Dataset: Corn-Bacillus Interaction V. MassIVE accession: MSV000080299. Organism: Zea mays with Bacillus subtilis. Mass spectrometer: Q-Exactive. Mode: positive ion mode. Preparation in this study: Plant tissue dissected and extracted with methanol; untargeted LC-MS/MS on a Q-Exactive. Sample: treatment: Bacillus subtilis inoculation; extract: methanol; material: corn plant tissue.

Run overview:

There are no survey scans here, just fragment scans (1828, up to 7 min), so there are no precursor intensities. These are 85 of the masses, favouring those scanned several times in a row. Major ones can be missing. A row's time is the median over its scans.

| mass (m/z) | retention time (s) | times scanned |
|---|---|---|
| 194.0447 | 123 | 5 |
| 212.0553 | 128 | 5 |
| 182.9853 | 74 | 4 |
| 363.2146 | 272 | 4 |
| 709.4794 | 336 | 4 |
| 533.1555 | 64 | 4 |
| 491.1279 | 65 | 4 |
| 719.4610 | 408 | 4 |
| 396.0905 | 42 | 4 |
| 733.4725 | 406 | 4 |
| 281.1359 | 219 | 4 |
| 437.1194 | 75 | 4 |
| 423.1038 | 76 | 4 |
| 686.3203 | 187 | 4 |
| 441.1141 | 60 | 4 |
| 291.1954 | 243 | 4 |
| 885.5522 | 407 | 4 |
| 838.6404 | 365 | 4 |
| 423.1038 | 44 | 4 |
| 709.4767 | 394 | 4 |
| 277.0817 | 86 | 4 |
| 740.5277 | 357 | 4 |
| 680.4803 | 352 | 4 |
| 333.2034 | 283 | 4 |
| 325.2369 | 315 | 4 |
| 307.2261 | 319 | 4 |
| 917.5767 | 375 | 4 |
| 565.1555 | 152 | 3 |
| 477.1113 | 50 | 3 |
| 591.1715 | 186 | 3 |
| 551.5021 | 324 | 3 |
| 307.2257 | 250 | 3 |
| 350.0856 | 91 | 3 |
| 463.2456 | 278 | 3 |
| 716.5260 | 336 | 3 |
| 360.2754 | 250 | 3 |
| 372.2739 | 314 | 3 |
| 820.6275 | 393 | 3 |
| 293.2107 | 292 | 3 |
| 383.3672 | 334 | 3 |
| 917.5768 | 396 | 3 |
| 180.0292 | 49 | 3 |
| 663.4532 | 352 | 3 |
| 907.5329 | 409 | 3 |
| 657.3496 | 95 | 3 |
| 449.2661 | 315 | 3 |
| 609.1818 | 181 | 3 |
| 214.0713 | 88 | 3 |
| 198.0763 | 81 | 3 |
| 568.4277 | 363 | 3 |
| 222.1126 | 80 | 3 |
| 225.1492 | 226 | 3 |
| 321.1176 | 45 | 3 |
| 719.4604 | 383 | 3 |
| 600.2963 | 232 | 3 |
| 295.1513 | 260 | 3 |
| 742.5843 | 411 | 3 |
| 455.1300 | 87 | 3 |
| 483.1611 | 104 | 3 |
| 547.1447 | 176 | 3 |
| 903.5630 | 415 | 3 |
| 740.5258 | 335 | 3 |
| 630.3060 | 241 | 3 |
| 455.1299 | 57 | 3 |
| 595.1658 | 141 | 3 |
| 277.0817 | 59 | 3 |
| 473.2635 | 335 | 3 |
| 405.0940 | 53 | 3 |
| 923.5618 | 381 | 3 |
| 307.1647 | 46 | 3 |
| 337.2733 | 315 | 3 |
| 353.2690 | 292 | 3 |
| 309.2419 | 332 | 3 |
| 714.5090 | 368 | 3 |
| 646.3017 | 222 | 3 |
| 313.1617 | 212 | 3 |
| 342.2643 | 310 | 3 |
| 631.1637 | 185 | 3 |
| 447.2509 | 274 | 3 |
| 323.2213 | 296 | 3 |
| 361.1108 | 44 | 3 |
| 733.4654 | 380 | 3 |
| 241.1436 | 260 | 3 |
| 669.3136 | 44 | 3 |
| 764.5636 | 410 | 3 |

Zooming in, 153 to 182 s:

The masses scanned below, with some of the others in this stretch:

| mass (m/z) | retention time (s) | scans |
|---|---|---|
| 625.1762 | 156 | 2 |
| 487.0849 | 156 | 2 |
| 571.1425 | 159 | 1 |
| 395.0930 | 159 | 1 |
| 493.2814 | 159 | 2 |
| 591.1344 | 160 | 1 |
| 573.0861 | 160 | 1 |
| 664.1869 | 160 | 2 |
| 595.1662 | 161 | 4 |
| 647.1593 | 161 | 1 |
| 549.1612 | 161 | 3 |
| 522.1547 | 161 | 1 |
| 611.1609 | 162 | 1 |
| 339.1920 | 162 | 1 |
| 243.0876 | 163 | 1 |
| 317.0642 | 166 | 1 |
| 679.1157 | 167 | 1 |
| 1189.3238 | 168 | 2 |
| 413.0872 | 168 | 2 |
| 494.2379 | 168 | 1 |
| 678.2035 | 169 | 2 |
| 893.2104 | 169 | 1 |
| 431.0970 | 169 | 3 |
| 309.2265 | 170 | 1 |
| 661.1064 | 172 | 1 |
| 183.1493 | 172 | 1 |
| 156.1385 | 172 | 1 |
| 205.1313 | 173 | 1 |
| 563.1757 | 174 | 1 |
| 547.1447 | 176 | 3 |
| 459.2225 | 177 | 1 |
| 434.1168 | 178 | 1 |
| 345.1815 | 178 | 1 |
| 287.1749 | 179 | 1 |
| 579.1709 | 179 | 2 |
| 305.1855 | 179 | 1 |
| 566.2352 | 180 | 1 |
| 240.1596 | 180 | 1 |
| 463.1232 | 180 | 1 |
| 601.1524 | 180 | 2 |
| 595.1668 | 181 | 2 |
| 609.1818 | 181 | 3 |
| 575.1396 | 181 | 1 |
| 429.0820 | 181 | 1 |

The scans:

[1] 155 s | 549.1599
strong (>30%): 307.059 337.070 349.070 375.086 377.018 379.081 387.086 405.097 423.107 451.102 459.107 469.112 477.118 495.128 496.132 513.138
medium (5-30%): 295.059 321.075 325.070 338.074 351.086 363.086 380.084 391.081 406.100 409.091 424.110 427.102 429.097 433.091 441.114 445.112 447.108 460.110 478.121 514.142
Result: Ion C26H29O13+, likely [M+H]+ of C26H28O13; structure open. Likely class: Flavonoids.
Chance of each structure for C26H28O13 [M+H]+: CC1OC(c2c(O)c(C3OCC(O)C(O)C3O)c3oc(-c4ccc(O)cc4)cc(=O)c3c2O)C(O)C(O)C1O (in silico): 0.08; CC1OC(c2c(O)c(C3OCC(O)C(O)C3O)c(O)c3c(=O)cc(-c4ccc(O)cc4)oc23)C(O)C(O)C1O (in silico): 0.04; other: 0.88
Annotated peaks: 295.059 C17H11O5+; 307.059 C18H11O5+; 321.075 C19H13O5+; 325.070 C18H13O6+; 337.070 C19H13O6+; 351.086 C20H15O6+; 387.086 C23H15O6+; 405.097 C23H17O7+; 423.107 C23H19O8+; 427.102 C22H19O9+; 429.097 C25H17O7+; 433.091 C24H17O8+; 445.112 C22H21O10+; 447.108 C25H19O8+; 451.102 C24H19O9+; 459.107 C26H19O8+; 469.112 C24H21O10+; 477.118 C26H21O9+; 495.128 C26H23O10+ loss of 3 H2O; 513.138 C26H25O11+ loss of 2 H2O

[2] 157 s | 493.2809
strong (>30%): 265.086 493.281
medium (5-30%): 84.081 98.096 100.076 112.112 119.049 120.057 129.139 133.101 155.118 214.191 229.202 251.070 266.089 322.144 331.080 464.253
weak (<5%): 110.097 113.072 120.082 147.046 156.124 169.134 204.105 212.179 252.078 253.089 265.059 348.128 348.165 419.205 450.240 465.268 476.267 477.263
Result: [M+H]+ of C28H36N4O4; a weak lead is O=C1C2c3cc(ccc3OC2c2ccc(O)cc2)C2CC(O)=NCCCN1CCCCNCCCN2 or something close to it. Likely class: 2-arylbenzofuran flavonoids.
Chance of each structure for C28H36N4O4 [M+H]+: O=C1C2c3cc(ccc3OC2c2ccc(O)cc2)C2CC(O)=NCCCN1CCCCNCCCN2: 0.37; O=C1CC2NCCCCNCCCN(CCCN1)C(=O)C1c3cc2ccc3OC1c1ccc(O)cc1: 0.08; O=C1CC2NCCCNCCCCN(CCCN1)C(=O)C=Cc1ccc(O)c(c1)Oc1ccc2cc1: 0.08; O=C1CC2NCCCNCCCCN(CCCN1)C(=O)C1c3c(cccc32)OC1c1ccc(O)cc1: 0.06; other: 0.41
Annotated peaks: 84.081 C5H10N+; 98.096 C6H12N+; 100.076 C5H10NO+; 112.112 C7H14N+; 113.072 C5H9N2O+; 119.049 C8H7O+; 120.057 C8H8O+•; 129.139 C7H17N2+; 133.101 C10H13+; 155.118 C8H15N2O+; 169.134 C9H17N2O+; 214.191 C11H24N3O+; 229.202 C11H25N4O+; 251.070 C16H11O3+; 252.078 C14H10N3O2+; 253.089 C19H11N+•; 265.059 C15H9N2O3+; 265.086 C17H13O3+; 322.144 C20H20NO3+; 450.240 C26H32N3O4+ loss of C2H5N; 464.253 C27H34N3O4+ loss of CH3N; 493.281 precursor

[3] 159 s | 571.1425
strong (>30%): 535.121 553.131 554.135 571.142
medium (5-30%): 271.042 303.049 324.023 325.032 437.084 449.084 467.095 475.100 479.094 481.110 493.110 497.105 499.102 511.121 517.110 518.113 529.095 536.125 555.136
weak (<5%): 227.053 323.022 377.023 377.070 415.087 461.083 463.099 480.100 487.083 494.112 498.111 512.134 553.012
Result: Appears at about the same time as scan 1, and the two masses fit one molecule, C26H28O13, as [M+H]+ there and [M+Na]+ here. [M+Na]+ of C26H28O13; a weak lead is Chrysin 6-C-glucoside 8-C-arabinoside, O=c1cc(-c2ccccc2)oc2c(C3OCC(O)C(O)C3O)c(O)c(C3OC(CO)C(O)C(O)C3O)c(O)c12 or something close to it. Likely class: Flavonoids.
Annotated peaks: 227.053 C8H12NaO6+; 271.042 C9H12NaO8+; 324.023 C15H9NaO7+•; 325.032 C15H10NaO7+; 437.084 C21H18NaO9+; 449.084 C22H18NaO9+; 463.099 C23H20NaO9+; 479.094 C23H20NaO10+ loss of C3H8O3; 487.083 C21H20NaO12+ loss of C5H8O; 493.110 C24H22NaO10+ loss of C2H6O3; 511.121 C24H24NaO11+ loss of C2H4O2; 529.095 C23H22NaO13+ loss of C3H6; 553.131 C26H26NaO12+ loss of H2O; 571.142 precursor

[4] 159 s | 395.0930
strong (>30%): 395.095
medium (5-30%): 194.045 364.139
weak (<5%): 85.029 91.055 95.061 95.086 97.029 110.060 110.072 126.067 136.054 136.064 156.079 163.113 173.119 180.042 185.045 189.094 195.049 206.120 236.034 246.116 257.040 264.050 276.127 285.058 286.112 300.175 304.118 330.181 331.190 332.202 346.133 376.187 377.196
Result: Best ion formula, uncertain: C16H20NaO10+. A better scan would help confirm this.

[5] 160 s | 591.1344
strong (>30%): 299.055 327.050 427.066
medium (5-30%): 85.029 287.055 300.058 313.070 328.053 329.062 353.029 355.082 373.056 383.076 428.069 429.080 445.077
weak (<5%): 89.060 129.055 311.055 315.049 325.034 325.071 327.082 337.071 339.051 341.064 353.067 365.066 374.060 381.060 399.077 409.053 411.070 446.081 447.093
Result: Ion C27H27O15+, likely [M+H]+ of C27H26O15; structure open.
Annotated peaks: 85.029 C4H5O2+; 287.055 C15H11O6+; 299.055 C16H11O6+; 313.070 C17H13O6+; 327.050 C17H11O7+; 337.071 C19H13O6+; 353.067 C19H13O7+; 355.082 C19H15O7+; 373.056 C18H13O9+; 381.060 C20H13O8+; 383.076 C20H15O8+; 427.066 C21H15O10+; 429.080 C21H17O10+; 445.077 C21H17O11+

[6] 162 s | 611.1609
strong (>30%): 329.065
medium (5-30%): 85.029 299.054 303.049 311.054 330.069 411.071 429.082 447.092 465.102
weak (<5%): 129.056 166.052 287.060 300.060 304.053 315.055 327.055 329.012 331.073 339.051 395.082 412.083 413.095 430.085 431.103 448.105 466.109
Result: Composition C27H31O16+; not identified further. Likely class: Flavonoids.
Annotated peaks: 85.029 C4H5O2+; 299.054 C16H11O6+; 303.049 C15H11O7+; 311.054 C17H11O6+; 329.065 C17H13O7+; 429.082 C21H17O10+; 447.092 C21H19O11+; 465.102 C21H21O12+

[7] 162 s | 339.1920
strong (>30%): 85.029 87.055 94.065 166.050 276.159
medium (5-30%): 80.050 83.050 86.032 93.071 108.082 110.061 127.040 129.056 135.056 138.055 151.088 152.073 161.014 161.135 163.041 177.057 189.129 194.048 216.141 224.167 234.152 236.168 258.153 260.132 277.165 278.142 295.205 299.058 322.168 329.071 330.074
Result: By mass alone: 94.065 C6H8N+, 93.071 C7H9+, 87.055 C3H7N2O+, 85.029 C4H5O2+, 80.050 C5H6N+. Formula candidates: C17H27N2O5+ 0.49. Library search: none.

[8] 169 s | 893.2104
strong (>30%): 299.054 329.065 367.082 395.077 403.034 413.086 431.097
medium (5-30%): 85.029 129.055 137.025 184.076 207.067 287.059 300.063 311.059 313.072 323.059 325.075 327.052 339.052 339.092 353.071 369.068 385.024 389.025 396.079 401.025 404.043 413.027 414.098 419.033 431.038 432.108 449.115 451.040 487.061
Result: By mass alone: 129.055 C6H9O3+, 85.029 C4H5O2+. No formula scored well. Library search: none.

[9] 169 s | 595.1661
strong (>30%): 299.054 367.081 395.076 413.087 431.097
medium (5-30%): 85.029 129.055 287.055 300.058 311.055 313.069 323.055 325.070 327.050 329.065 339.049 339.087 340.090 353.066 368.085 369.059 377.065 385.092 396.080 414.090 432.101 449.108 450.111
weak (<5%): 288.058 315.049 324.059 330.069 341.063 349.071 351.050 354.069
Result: Composition C27H31O15+; not identified further.
Annotated peaks: 85.029 C4H5O2+; 129.055 C6H9O3+; 287.055 C15H11O6+; 299.054 C16H11O6+; 311.055 C17H11O6+; 313.069 C17H13O6+; 315.049 C16H11O7+; 323.055 C18H11O6+; 325.070 C18H13O6+; 327.050 C17H11O7+; 329.065 C17H13O7+; 339.049 C18H11O7+; 339.087 C19H15O6+; 353.066 C19H13O7+; 367.081 C20H15O7+; 369.059 C19H13O8+; 385.092 C20H17O8+; 413.087 C21H17O9+; 431.097 C21H19O10+; 449.108 C21H21O11+

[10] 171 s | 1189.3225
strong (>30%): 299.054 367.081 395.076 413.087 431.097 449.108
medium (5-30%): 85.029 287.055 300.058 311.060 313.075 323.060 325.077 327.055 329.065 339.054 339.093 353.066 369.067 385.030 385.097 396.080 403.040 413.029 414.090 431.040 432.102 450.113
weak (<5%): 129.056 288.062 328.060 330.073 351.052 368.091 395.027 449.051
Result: Composition C54H61O30+; not identified further. Likely class: Flavonoids.
Annotated peaks: 85.029 C4H5O2+; 287.055 C15H11O6+; 299.054 C16H11O6+; 311.060 C10H15O11+; 313.075 C10H17O11+; 323.060 C11H15O11+; 325.077 C11H17O11+; 327.055 C10H15O12+; 329.065 C17H13O7+; 339.054 C11H15O12+; 339.093 C12H19O11+; 353.066 C19H13O7+; 367.081 C20H15O7+; 369.067 C12H17O13+; 385.097 C13H21O13+; 395.076 C21H15O8+; 413.087 C21H17O9+; 431.097 C21H19O10+; 449.108 C21H21O11+

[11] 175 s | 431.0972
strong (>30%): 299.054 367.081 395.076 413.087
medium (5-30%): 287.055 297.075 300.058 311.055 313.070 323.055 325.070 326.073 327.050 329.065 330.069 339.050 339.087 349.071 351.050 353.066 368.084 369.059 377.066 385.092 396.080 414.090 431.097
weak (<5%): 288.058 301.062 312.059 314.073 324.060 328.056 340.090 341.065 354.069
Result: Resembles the [M+H-H2O]+ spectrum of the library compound (O=C1c2c(O)cc(O)cc2OC(c2ccc(O)c(OC3OC(CO)C(O)C(O)C3O)c2)C1O, m/z 449.1078); the precursor differs by -H2O. Ion formula C21H19O10+. Treat the relationship as a lead only.
Annotated peaks: 287.055 C15H11O6+; 297.075 C17H13O5+; 299.054 C16H11O6+; 311.055 C17H11O6+; 313.070 C17H13O6+; 325.070 C18H13O6+; 327.050 C17H11O7+; 329.065 C17H13O7+; 339.087 C19H15O6+ loss of C2H4O4; 349.071 C20H13O6+; 353.066 C19H13O7+ loss of C2H6O3; 367.081 C20H15O7+ loss of CH2O2 + H2O; 377.066 C21H13O7+ loss of 3 H2O; 395.076 C21H15O8+ loss of 2 H2O; 413.087 C21H17O9+ loss of H2O; 431.097 precursor

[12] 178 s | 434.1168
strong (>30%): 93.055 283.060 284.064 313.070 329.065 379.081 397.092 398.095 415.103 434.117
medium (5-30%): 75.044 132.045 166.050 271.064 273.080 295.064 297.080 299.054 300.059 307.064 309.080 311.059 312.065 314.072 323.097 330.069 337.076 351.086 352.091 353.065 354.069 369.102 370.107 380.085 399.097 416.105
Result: Reads as metal adduct ion.

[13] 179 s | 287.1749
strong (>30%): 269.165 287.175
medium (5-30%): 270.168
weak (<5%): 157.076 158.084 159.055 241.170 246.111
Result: Best ion formula, uncertain: C17H23N2O2+.
Annotated peaks: 157.076 C10H9N2+; 158.084 C10H10N2+•; 159.055 C9H7N2O+; 269.165 C17H21N2O+ loss of H2O; 287.175 precursor

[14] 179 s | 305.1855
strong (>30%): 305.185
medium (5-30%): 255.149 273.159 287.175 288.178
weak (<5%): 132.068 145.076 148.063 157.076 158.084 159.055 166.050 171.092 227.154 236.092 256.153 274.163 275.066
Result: Best ion formula, uncertain: C17H25N2O3+. Another ion of the same compound would help confirm this.
Annotated peaks: 157.076 C10H9N2+; 159.055 C9H7N2O+; 166.050 C8H8NO3+; 255.149 C16H19N2O+; 273.159 C16H21N2O2+ loss of CH4O; 287.175 C17H23N2O2+ loss of H2O; 305.185 precursor

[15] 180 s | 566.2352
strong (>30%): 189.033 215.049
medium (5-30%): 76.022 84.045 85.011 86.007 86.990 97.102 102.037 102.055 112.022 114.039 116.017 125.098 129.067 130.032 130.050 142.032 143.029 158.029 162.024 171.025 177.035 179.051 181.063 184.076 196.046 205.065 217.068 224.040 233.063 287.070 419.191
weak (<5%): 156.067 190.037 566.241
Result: Best ion formula, uncertain: C23H40N3O11S+.
Annotated peaks: 76.022 C2H6NS+; 84.045 C4H6NO+; 85.011 C4H5S+; 86.007 C3H4NS+; 86.990 C3H3OS+; 97.102 C7H13+; 102.037 C4H8NS+; 102.055 C4H8NO2+; 112.022 C5H6NS+; 116.017 C4H6NOS+; 130.032 C5H8NOS+; 130.050 C5H8NO3+; 142.032 C6H8NOS+; 158.029 C2H8NO7+; 171.025 C2H7N2O7+; 184.076 C12H10NO+; 196.046 C5H10NO7+; 217.068 C13H13OS+; 224.040 C6H10NO8+; 419.191 C19H31O10+; 566.241 precursor

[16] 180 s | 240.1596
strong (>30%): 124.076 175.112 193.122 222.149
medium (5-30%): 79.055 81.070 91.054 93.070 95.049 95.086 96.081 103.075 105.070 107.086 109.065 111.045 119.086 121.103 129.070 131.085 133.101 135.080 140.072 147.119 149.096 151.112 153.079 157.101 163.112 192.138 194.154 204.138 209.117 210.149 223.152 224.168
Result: Ion C13H22NO3+, likely [M+H]+ of C13H21NO3; structure open.
Annotated peaks: 79.055 C6H7+; 81.070 C6H9+; 91.054 C7H7+; 93.070 C7H9+; 95.049 C6H7O+; 95.086 C7H11+; 96.081 C6H10N+; 103.075 C5H11O2+; 105.070 C8H9+; 107.086 C8H11+; 109.065 C7H9O+; 119.086 C9H11+; 124.076 C7H10NO+; 129.070 C10H9+; 131.085 C10H11+; 133.101 C10H13+; 135.080 C9H11O+; 149.096 C10H13O+ loss of C3H9NO2; 151.112 C10H15O+ loss of C3H7NO2; 157.101 C12H13+; 163.112 C11H15O+ loss of C2H7NO2; 175.112 C12H15O+; 192.138 C12H18NO+ loss of CH4O2; 193.122 C12H17O2+ loss of CH5NO; 194.154 C12H20NO+ loss of CH2O2; 204.138 C13H18NO+ loss of 2 H2O; 209.117 C12H17O3+ loss of CH5N; 210.149 C12H20NO2+ loss of CH2O; 222.149 C13H20NO2+ loss of H2O

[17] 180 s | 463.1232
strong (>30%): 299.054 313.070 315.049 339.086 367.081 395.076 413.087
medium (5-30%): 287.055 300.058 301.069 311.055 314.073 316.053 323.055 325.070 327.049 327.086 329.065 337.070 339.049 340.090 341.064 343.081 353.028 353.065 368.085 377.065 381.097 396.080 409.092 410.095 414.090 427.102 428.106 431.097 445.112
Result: Composition C22H23O11+; not identified further.
Annotated peaks: 287.055 C15H11O6+; 299.054 C16H11O6+; 311.055 C17H11O6+; 313.070 C17H13O6+; 315.049 C16H11O7+; 325.070 C18H13O6+; 327.049 C17H11O7+; 327.086 C18H15O6+; 329.065 C17H13O7+; 337.070 C19H13O6+; 339.086 C19H15O6+; 341.064 C18H13O7+; 343.081 C18H15O7+; 353.065 C19H13O7+; 367.081 C20H15O7+; 377.065 C21H13O7+; 381.097 C21H17O7+; 395.076 C21H15O8+; 409.092 C22H17O8+ loss of 3 H2O; 413.087 C21H17O9+; 427.102 C22H19O9+ loss of 2 H2O; 431.097 C21H19O10+ loss of CH4O; 445.112 C22H21O10+ loss of H2O

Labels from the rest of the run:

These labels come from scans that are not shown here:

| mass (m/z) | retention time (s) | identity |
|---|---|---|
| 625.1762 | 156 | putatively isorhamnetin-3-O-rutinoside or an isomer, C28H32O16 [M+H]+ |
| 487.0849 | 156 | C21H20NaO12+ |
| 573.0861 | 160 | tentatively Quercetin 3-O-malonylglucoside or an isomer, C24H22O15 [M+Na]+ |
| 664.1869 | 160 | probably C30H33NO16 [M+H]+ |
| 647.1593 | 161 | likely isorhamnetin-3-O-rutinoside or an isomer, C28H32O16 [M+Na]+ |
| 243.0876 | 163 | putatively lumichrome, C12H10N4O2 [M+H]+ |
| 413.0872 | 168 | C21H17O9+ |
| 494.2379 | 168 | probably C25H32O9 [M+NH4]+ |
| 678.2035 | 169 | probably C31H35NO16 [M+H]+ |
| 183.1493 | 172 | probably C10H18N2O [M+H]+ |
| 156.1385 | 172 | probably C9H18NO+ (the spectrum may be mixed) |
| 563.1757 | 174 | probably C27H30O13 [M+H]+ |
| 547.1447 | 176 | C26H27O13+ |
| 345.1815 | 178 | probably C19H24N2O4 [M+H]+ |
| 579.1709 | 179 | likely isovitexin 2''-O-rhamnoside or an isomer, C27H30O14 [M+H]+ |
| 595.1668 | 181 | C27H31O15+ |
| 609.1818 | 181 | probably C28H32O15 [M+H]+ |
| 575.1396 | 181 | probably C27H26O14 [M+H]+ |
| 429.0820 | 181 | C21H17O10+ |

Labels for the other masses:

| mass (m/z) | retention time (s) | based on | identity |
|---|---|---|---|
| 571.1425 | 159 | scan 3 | tentatively Chrysin 6-C-glucoside 8-C-arabinoside or an isomer, C26H28O13 [M+Na]+ |
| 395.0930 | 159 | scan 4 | tentatively C16H20NaO10+ |
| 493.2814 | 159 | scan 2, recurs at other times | tentatively O=C1C2c3cc(ccc3OC2c2ccc(O)cc2)C2CC(O)=NCCCN1CCCCNCCCN2 or an isomer, C28H36N4O4 [M+H]+ (perhaps background, or a peak's tail) |
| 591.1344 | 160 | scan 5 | probably C27H26O15 [M+H]+ |
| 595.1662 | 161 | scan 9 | C27H31O15+ |
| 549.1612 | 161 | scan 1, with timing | probably [M+H]+ of the molecule that gives 571.1425 (tentatively Chrysin 6-C-glucoside 8-C-arabinoside or an isomer) |
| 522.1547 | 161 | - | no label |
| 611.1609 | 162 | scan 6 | C27H31O16+ |
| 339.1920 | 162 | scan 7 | no label |
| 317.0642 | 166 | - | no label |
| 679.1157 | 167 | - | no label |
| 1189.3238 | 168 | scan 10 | C54H61O30+ |
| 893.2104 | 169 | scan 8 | no label |
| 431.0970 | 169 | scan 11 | C21H19O10+ |
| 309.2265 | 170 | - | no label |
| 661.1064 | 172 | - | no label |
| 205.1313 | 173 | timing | probably [M+Na]+ of the molecule that gives 183.1493 (C10H18N2O) |
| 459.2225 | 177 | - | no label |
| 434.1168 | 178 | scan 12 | probably a metal adduct ion |
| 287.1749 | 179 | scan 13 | tentatively C17H23N2O2+ |
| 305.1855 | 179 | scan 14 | tentatively C17H25N2O3+ |
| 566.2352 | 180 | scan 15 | tentatively C23H40N3O11S+ |
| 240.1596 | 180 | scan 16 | probably C13H21NO3 [M+H]+ |
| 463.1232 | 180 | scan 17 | C22H23O11+ |
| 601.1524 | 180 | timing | probably [M+Na]+ of the molecule that gives 579.1709 (likely isovitexin 2''-O-rhamnoside or an isomer) |

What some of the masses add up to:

- At 159 s, 2 masses probably come from one molecule, tentatively Chrysin 6-C-glucoside 8-C-arabinoside or an isomer (C26H28O13): 571.1425 [M+Na]+ and 549.1612 [M+H]+.
- At 172 s, 2 masses probably come from one molecule, C10H18N2O: 183.1493 [M+H]+ and 205.1313 [M+Na]+.
- At 179 s, 2 masses probably come from one molecule, likely isovitexin 2''-O-rhamnoside or an isomer (C27H30O14): 579.1709 [M+H]+ and 601.1524 [M+Na]+.